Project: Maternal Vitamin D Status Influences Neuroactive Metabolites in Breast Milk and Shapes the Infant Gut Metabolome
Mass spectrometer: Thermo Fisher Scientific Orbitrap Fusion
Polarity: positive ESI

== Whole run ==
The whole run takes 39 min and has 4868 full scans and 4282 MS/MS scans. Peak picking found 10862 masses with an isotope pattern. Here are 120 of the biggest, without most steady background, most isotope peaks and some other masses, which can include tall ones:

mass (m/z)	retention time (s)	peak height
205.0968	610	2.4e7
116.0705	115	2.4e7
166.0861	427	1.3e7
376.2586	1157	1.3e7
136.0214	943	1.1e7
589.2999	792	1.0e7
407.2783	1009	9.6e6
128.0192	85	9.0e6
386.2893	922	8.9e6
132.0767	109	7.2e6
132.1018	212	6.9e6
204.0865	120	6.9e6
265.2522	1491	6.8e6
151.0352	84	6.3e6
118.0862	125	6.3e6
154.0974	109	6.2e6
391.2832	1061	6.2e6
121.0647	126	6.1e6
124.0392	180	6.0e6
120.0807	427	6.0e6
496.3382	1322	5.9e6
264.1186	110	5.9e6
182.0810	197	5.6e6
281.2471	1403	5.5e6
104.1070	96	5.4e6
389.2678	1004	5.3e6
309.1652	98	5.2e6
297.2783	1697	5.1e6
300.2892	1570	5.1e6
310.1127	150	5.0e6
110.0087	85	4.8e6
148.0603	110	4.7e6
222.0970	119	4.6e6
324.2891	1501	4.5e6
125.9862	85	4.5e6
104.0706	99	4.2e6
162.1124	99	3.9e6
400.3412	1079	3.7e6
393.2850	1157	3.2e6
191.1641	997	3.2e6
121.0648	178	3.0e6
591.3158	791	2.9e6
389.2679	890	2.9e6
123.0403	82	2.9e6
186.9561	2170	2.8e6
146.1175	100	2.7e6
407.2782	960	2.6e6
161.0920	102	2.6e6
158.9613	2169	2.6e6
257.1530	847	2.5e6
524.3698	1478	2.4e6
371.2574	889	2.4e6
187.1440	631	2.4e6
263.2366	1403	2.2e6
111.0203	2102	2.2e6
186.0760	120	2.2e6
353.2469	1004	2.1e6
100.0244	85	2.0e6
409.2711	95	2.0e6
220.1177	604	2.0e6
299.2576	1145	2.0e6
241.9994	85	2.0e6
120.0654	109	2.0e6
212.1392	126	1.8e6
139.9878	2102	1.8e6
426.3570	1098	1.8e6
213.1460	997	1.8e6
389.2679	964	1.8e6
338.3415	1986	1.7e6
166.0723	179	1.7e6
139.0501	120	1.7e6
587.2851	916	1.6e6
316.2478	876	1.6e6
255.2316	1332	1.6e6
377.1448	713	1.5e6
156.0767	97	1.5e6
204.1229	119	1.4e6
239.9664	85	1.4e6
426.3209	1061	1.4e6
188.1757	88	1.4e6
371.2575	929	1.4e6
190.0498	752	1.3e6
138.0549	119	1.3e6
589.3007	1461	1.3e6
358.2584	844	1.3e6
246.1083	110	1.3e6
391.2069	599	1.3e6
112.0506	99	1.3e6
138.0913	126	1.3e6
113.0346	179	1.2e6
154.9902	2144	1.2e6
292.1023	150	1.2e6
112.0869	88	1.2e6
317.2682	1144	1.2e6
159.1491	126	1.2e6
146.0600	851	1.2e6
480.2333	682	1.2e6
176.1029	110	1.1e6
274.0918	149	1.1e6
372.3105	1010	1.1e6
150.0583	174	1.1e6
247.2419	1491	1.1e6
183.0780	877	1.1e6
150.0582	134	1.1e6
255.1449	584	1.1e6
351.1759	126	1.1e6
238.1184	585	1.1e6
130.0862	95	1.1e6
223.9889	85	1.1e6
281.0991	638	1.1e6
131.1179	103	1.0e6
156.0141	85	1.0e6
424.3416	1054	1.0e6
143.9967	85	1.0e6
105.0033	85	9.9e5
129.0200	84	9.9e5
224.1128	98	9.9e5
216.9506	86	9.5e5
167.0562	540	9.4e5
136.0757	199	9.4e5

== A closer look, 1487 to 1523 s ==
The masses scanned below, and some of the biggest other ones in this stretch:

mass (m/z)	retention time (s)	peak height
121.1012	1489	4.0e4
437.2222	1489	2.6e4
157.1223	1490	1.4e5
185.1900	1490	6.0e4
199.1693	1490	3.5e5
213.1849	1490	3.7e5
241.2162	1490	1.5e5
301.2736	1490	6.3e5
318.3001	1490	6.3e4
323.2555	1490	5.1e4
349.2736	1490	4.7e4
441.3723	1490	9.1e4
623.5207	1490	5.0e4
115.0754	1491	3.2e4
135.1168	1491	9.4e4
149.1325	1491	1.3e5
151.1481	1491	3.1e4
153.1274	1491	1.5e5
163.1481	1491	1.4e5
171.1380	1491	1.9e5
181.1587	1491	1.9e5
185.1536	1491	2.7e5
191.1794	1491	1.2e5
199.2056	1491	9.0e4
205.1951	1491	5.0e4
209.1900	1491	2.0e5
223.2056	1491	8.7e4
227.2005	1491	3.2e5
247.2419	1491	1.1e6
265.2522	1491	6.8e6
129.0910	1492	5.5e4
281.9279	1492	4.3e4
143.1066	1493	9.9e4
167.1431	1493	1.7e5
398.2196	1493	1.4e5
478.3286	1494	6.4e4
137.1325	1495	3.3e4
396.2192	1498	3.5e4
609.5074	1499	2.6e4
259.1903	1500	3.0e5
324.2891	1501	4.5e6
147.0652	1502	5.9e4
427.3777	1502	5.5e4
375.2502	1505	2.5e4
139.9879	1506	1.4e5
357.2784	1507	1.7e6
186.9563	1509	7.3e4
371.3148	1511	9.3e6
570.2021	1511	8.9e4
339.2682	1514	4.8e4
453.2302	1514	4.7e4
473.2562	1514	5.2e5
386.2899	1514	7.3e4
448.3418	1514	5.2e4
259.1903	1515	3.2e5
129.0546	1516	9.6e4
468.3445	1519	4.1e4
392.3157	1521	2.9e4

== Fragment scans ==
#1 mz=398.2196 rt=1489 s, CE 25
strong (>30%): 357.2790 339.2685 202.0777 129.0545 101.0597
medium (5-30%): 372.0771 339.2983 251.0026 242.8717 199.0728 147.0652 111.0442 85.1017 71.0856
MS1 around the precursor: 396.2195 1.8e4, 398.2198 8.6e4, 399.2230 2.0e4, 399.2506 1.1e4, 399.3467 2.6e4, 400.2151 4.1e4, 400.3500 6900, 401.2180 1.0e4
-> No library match. No formula scored well. Small ions: 147.0652 C6H11O4+, 129.0545 C6H9O3+, 111.0442 C6H7O2+, 101.0597 C5H9O2+, 85.1017 C6H13+, 71.0856 C5H11+.

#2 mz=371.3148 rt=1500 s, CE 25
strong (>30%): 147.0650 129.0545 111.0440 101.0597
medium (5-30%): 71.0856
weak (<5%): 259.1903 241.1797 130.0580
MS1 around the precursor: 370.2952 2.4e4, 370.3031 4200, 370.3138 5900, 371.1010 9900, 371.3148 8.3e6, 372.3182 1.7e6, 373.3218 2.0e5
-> Di(2-ethylhexyl) adipate, C22H42O4, [M+H]+, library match (level 2). SMILES CCCCC(CC)COC(=O)CCCCC(=O)OCC(CC)CCCC Stereochemistry is not determined.
Annotated peaks:
- 71.0856 C5H11+
- 101.0597 C5H9O2+
- 111.0440 C6H7O2+
- 129.0545 C6H9O3+
- 147.0650 C6H11O4+
- 241.1797 C14H25O3+
- 259.1903 C14H27O4+

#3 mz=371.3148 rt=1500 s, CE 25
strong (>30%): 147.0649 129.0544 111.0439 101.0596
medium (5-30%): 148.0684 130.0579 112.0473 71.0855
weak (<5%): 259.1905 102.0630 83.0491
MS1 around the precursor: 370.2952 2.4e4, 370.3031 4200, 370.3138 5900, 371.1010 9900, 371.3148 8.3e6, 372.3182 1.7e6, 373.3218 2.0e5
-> Neutral formula C22H42O4 ([M+H]+); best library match Di(2-ethylhexyl) adipate, SMILES CCCCC(CC)COC(=O)CCCCC(=O)OCC(CC)CCCC. Class: Lipids and lipid-like molecules / Fatty Acyls.
Annotated peaks:
- 71.0855 C5H11+
- 83.0491 C5H7O+
- 101.0596 C5H9O2+
- 111.0439 C6H7O2+
- 129.0544 C6H9O3+
- 147.0649 C6H11O4+
- 259.1905 C14H27O4+

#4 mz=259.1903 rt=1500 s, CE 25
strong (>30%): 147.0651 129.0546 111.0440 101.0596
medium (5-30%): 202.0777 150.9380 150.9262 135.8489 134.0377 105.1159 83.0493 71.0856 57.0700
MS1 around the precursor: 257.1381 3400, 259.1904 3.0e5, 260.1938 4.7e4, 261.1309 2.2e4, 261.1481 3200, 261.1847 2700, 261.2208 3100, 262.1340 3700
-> Likely Mono(2-ethylhexyl) adipate, CCCCC(CC)COC(=O)CCCCC(=O)O or a close isomer (C14H26O4, [M+H]+). Class: Fatty Acyls.
Annotated peaks:
- 57.0700 C4H9+
- 71.0856 C5H11+
- 83.0493 C5H7O+
- 101.0596 C5H9O2+
- 111.0440 C6H7O2+
- 129.0546 C6H9O3+
- 147.0651 C6H11O4+
Candidates for C14H26O4 [M+H]+, with the chance of each:
- Mono(2-ethylhexyl) adipate, CCCCC(CC)COC(=O)CCCCC(=O)O, p=0.20
- Diisobutyl adipate, CC(C)COC(=O)CCCCC(=O)OCC(C)C, p=0.04
- something else, p=0.76

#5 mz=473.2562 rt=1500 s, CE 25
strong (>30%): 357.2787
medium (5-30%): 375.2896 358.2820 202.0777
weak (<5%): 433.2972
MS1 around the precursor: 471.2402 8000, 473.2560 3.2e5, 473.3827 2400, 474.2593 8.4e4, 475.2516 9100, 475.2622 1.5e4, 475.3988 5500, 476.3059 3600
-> Composition C24H41O7S+; not identified further.

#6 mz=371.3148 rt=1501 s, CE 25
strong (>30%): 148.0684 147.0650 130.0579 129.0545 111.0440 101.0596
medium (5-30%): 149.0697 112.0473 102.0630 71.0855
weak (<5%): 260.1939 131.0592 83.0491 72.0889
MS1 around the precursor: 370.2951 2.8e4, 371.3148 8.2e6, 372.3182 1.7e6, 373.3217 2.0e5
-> Tentatively Di(2-ethylhexyl) adipate, CCCCC(CC)COC(=O)CCCCC(=O)OCC(CC)CCCC (C22H42O4, [M+H]+). Class: Fatty Acyls.
Annotated peaks:
- 71.0855 C5H11+
- 101.0596 C5H9O2+
- 111.0440 C6H7O2+
- 129.0545 C6H9O3+
- 147.0650 C6H11O4+
Candidates for C22H42O4 [M+H]+, with the chance of each:
- Di(2-ethylhexyl) adipate, CCCCC(CC)COC(=O)CCCCC(=O)OCC(CC)CCCC, p=0.69
- something else, p=0.31

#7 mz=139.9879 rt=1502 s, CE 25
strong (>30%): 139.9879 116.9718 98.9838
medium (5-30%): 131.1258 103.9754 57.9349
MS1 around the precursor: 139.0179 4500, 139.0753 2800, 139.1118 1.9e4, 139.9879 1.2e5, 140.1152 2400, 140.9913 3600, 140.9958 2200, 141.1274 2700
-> Likely inorganic or metal-containing ion.

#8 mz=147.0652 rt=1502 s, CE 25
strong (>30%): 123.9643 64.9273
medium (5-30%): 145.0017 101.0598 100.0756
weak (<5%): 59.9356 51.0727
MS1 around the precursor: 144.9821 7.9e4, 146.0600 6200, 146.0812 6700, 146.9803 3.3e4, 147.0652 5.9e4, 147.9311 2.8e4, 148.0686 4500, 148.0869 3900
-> Composition C6H11O4+; not identified further. Some main peaks are unassigned, so the spectrum may be mixed.

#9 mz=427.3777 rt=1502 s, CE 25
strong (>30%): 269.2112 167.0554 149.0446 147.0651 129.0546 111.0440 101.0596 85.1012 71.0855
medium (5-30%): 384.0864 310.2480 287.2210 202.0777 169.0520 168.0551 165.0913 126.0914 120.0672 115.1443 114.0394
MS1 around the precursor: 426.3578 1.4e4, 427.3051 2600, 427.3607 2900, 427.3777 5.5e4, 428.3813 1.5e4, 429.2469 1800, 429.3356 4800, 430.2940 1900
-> Ion C26H51O4+, likely [M+H]+ of C26H50O4; structure open. Class: Fatty Acyls.
Annotated peaks:
- 71.0855 C5H11+
- 85.1012 C6H13+
- 101.0596 C5H9O2+
- 111.0440 C6H7O2+
- 129.0546 C6H9O3+
- 147.0651 C6H11O4+
- 165.0913 C10H13O2+
- 269.2112 C16H29O3+
- 287.2210 C16H31O4+
Candidates for C26H50O4 [M+H]+, with the chance of each:
- bis(8-methylnonyl) hexanedioate, CC(C)CCCCCCCOC(=O)CCCCC(=O)OCCCCCCCC(C)C, p=0.13
- didecyl hexanedioate, CCCCCCCCCCOC(=O)CCCCC(=O)OCCCCCCCCCC, p=0.05
- CC(C)CCCC(C)CCOC(=O)CCCCC(=O)OCCC(C)CCCC(C)C (in silico), p=0.04
- bis(5-methyl-2-propan-2-ylhexyl) hexanedioate, CC(C)CCC(COC(=O)CCCCC(=O)OCC(CCC(C)C)C(C)C)C(C)C, p=0.04
- bis(2-ethyloctyl) hexanedioate, CCCCCCC(CC)COC(=O)CCCCC(=O)OCC(CC)CCCCCC, p=0.04
- something else, p=0.70

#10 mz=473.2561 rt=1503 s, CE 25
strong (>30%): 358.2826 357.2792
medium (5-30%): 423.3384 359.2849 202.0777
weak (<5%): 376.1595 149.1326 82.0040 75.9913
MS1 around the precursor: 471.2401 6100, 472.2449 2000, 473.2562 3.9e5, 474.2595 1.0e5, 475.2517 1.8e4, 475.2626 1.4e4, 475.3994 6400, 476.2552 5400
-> Composition C24H41O7S+; not identified further.

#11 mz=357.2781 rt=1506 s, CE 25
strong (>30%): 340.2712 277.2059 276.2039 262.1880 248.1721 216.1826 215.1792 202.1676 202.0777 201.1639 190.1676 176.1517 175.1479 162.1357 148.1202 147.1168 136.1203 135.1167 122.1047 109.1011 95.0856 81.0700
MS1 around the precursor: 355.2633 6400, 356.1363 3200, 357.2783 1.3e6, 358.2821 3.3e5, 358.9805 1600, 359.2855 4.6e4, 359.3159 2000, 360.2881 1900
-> Tentative composition C24H37O2+. Some main peaks are unassigned, so the spectrum may be mixed.

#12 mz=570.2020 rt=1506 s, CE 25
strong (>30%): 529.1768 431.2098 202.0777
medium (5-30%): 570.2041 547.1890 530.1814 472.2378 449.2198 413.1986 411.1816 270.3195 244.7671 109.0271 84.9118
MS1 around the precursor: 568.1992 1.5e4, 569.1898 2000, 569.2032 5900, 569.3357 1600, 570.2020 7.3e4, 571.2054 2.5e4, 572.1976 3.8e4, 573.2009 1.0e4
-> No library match. No formula scored well.

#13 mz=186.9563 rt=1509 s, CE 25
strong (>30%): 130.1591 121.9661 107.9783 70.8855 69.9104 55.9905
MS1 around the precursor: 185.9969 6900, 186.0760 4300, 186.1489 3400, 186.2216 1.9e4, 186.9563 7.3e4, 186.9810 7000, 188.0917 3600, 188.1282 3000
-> Likely inorganic or metal-containing ion.

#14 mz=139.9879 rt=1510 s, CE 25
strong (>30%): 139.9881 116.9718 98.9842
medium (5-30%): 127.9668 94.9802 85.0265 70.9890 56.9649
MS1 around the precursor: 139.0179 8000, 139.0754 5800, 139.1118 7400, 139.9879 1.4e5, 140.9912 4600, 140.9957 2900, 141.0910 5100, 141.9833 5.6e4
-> Likely inorganic or metal-containing ion.

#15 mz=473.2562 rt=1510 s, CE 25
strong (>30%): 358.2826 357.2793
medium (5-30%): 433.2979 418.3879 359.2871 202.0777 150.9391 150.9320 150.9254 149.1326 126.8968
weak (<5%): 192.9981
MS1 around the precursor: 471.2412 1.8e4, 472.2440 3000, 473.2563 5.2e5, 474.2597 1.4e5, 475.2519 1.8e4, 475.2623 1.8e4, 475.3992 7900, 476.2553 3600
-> Composition C24H41O7S+; not identified further.

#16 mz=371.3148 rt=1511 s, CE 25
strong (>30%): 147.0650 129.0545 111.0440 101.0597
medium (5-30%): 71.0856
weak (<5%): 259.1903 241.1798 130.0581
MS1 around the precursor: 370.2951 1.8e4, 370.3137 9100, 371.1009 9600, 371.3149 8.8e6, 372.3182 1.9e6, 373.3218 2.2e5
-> [M+H]+, C22H42O4, CCCCC(CC)COC(=O)CCCCC(=O)OCC(CC)CCCC, Di(2-ethylhexyl) adipate [level 2] Stereochemistry is not determined. Belongs to Lipids and lipid-like molecules > Fatty Acyls.
Annotated peaks:
- 71.0856 C5H11+
- 101.0597 C5H9O2+
- 111.0440 C6H7O2+
- 129.0545 C6H9O3+
- 147.0650 C6H11O4+
- 241.1798 C14H25O3+
- 259.1903 C14H27O4+

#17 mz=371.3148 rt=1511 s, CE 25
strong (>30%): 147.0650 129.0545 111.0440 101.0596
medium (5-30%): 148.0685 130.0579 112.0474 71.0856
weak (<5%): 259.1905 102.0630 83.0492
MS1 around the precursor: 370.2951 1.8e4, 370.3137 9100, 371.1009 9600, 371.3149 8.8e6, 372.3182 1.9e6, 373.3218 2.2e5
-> C22H42O4, seen as [M+H]+. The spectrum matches Di(2-ethylhexyl) adipate, CCCCC(CC)COC(=O)CCCCC(=O)OCC(CC)CCCC (MSI level 2).
Annotated peaks:
- 71.0856 C5H11+
- 83.0492 C5H7O+
- 101.0596 C5H9O2+
- 111.0440 C6H7O2+
- 129.0545 C6H9O3+
- 147.0650 C6H11O4+
- 259.1905 C14H27O4+

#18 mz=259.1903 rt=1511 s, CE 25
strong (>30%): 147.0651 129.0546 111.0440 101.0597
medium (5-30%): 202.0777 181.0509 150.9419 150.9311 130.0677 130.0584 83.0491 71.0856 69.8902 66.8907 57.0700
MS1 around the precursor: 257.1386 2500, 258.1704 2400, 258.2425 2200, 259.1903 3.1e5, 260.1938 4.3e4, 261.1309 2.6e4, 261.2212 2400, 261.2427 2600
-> Likely Mono(2-ethylhexyl) adipate, CCCCC(CC)COC(=O)CCCCC(=O)O or a close isomer (C14H26O4, [M+H]+). Class: Fatty Acyls.
Annotated peaks:
- 57.0700 C4H9+
- 71.0856 C5H11+
- 83.0491 C5H7O+
- 101.0597 C5H9O2+
- 111.0440 C6H7O2+
- 129.0546 C6H9O3+
- 147.0651 C6H11O4+
Candidates for C14H26O4 [M+H]+, with the chance of each:
- Mono(2-ethylhexyl) adipate, CCCCC(CC)COC(=O)CCCCC(=O)O, p=0.20
- Diisobutyl adipate, CC(C)COC(=O)CCCCC(=O)OCC(C)C, p=0.04
- something else, p=0.76

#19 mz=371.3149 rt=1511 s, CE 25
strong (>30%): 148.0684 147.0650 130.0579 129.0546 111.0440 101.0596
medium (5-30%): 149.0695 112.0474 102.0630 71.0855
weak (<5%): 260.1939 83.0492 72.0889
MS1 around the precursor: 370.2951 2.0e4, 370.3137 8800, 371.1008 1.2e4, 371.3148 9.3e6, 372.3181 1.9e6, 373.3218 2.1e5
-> Tentatively Di(2-ethylhexyl) adipate, CCCCC(CC)COC(=O)CCCCC(=O)OCC(CC)CCCC (C22H42O4, [M+H]+). Class: Fatty Acyls.
Annotated peaks:
- 71.0855 C5H11+
- 83.0492 C5H7O+
- 101.0596 C5H9O2+
- 111.0440 C6H7O2+
- 129.0546 C6H9O3+
- 147.0650 C6H11O4+
Candidates for C22H42O4 [M+H]+, with the chance of each:
- Di(2-ethylhexyl) adipate, CCCCC(CC)COC(=O)CCCCC(=O)OCC(CC)CCCC, p=0.69
- something else, p=0.31

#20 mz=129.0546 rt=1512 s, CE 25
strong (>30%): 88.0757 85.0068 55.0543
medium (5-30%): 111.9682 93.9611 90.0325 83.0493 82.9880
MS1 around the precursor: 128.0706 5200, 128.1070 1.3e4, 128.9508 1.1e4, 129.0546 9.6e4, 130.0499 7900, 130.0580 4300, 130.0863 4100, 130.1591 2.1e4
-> Composition C6H9O3+; not identified further. Possibly formed in the source. Some main peaks are unassigned, so the spectrum may be mixed.

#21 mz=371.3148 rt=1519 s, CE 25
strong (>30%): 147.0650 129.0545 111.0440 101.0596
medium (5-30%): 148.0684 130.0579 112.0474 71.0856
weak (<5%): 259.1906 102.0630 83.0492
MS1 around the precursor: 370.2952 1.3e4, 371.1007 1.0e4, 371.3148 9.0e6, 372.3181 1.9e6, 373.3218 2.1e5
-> Formula C22H42O4, ion [M+H]+. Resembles Di(2-ethylhexyl) adipate (CCCCC(CC)COC(=O)CCCCC(=O)OCC(CC)CCCC) but not peak for peak; possibly an isomer. (Lipids and lipid-like molecules > Fatty Acyls).
Annotated peaks:
- 71.0856 C5H11+
- 83.0492 C5H7O+
- 101.0596 C5H9O2+
- 111.0440 C6H7O2+
- 129.0545 C6H9O3+
- 147.0650 C6H11O4+
- 259.1906 C14H27O4+

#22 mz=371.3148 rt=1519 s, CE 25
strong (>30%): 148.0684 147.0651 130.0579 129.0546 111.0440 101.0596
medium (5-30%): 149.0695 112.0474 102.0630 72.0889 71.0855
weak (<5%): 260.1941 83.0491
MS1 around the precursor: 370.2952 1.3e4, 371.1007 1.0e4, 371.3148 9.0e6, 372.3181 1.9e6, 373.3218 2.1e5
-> Tentatively Di(2-ethylhexyl) adipate, CCCCC(CC)COC(=O)CCCCC(=O)OCC(CC)CCCC (C22H42O4, [M+H]+). Class: Fatty Acyls.
Annotated peaks:
- 71.0855 C5H11+
- 101.0596 C5H9O2+
- 111.0440 C6H7O2+
- 129.0546 C6H9O3+
- 147.0651 C6H11O4+
Candidates for C22H42O4 [M+H]+, with the chance of each:
- Di(2-ethylhexyl) adipate, CCCCC(CC)COC(=O)CCCCC(=O)OCC(CC)CCCC, p=0.69
- something else, p=0.31

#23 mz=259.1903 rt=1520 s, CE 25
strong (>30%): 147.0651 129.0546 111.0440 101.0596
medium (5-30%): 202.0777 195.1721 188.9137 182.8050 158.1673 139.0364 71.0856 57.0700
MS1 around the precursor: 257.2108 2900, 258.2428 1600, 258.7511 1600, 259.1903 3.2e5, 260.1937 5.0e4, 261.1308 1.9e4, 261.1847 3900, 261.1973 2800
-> Likely Mono(2-ethylhexyl) adipate, CCCCC(CC)COC(=O)CCCCC(=O)O or a close isomer (C14H26O4, [M+H]+). Class: Fatty Acyls.
Annotated peaks:
- 57.0700 C4H9+
- 71.0856 C5H11+
- 101.0596 C5H9O2+
- 111.0440 C6H7O2+
- 129.0546 C6H9O3+
- 147.0651 C6H11O4+
Candidates for C14H26O4 [M+H]+, with the chance of each:
- Mono(2-ethylhexyl) adipate, CCCCC(CC)COC(=O)CCCCC(=O)O, p=0.20
- Diisobutyl adipate, CC(C)COC(=O)CCCCC(=O)OCC(C)C, p=0.04
- something else, p=0.76

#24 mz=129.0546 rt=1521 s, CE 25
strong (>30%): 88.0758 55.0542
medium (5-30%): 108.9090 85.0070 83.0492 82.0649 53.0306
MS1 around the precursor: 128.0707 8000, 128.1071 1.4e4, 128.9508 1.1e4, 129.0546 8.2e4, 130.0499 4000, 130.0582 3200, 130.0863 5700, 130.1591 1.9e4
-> Composition C6H9O3+; not identified further. A better scan would help confirm this. Some main peaks are unassigned, so the spectrum may be mixed.

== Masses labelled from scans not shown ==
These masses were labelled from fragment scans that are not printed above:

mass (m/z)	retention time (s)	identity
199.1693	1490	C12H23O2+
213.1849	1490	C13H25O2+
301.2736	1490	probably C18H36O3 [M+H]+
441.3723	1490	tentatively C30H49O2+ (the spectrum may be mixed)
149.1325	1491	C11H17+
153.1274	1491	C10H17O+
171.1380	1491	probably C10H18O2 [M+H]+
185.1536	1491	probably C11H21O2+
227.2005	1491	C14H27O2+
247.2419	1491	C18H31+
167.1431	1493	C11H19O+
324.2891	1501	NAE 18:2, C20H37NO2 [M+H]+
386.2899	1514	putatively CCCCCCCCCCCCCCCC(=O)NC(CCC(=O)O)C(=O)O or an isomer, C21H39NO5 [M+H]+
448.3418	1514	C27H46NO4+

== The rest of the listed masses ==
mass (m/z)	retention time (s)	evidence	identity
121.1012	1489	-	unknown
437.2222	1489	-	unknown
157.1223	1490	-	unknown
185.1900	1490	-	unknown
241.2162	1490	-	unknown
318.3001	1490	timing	probably [M+NH4]+ of the molecule that gives 301.2736 (C18H36O3)
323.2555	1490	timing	probably [M+Na]+ of the molecule that gives 301.2736 (C18H36O3)
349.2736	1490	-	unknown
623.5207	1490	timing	probably [2M+Na]+ of the molecule that gives 301.2736 (C18H36O3)
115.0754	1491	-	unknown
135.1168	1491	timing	probably [M+H-2H2O]+ of the molecule that gives 171.1380 (C10H18O2)
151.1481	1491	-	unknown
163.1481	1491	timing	probably [M+H-2H2O]+ of the molecule that gives 199.1693 (C12H22O2)
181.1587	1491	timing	probably [M+H-H2O]+ of the molecule that gives 199.1693 (C12H22O2)
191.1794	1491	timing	probably [M+H-2H2O]+ of the molecule that gives 227.2005 (C14H26O2)
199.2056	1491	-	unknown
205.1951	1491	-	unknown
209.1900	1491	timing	probably [M+H-H2O]+ of the molecule that gives 227.2005 (C14H26O2)
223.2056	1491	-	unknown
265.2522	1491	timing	probably [M+H-2H2O]+ of the molecule that gives 301.2736 (C18H36O3)
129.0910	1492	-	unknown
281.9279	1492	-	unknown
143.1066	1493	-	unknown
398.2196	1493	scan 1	unknown
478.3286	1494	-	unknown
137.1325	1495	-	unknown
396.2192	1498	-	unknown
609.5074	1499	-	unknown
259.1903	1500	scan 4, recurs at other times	likely Mono(2-ethylhexyl) adipate or an isomer, C14H26O4 [M+H]+, usually a lab contaminant (perhaps background, or a peak's tail)
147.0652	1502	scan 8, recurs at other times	probably C6H11O4+ (the spectrum may be mixed) (perhaps background, or a peak's tail)
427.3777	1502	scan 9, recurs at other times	probably C26H50O4 [M+H]+ (perhaps background, or a peak's tail)
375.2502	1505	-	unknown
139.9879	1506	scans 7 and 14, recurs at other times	probably an inorganic or metal-containing ion (perhaps background, or a peak's tail)
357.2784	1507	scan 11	tentatively C24H37O2+ (the spectrum may be mixed)
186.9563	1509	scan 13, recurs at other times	probably an inorganic or metal-containing ion (perhaps background, or a peak's tail)
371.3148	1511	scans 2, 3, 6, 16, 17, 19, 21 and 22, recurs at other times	putatively Di(2-ethylhexyl) adipate, C22H42O4 [M+H]+, usually a lab contaminant (perhaps background, or a peak's tail)
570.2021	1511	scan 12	unknown
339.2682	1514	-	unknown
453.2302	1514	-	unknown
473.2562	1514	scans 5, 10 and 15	probably C24H41O7S+
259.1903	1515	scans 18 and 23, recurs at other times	likely Mono(2-ethylhexyl) adipate or an isomer, C14H26O4 [M+H]+, usually a lab contaminant (perhaps background, or a peak's tail)
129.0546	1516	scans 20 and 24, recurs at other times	probably C6H9O3+ (the spectrum may be mixed) (perhaps background, or a peak's tail)
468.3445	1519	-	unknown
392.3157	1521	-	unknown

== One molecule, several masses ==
- At 1490 s, 5 masses probably come from one molecule, C18H36O3: 301.2736 [M+H]+, 323.2555 [M+Na]+, 318.3001 [M+NH4]+, 265.2522 [M+H-2H2O]+ and 623.5207 [2M+Na]+.
- At 1490 s, 3 masses probably come from one molecule, C12H22O2: 199.1693 [M+H]+, 181.1587 [M+H-H2O]+ and 163.1481 [M+H-2H2O]+.
- At 1491 s, 2 masses probably come from one molecule, C10H18O2: 171.1380 [M+H]+ and 135.1168 [M+H-2H2O]+.
- At 1491 s, 3 masses probably come from one molecule, C14H26O2: 227.2005 [M+H]+, 209.1900 [M+H-H2O]+ and 191.1794 [M+H-2H2O]+.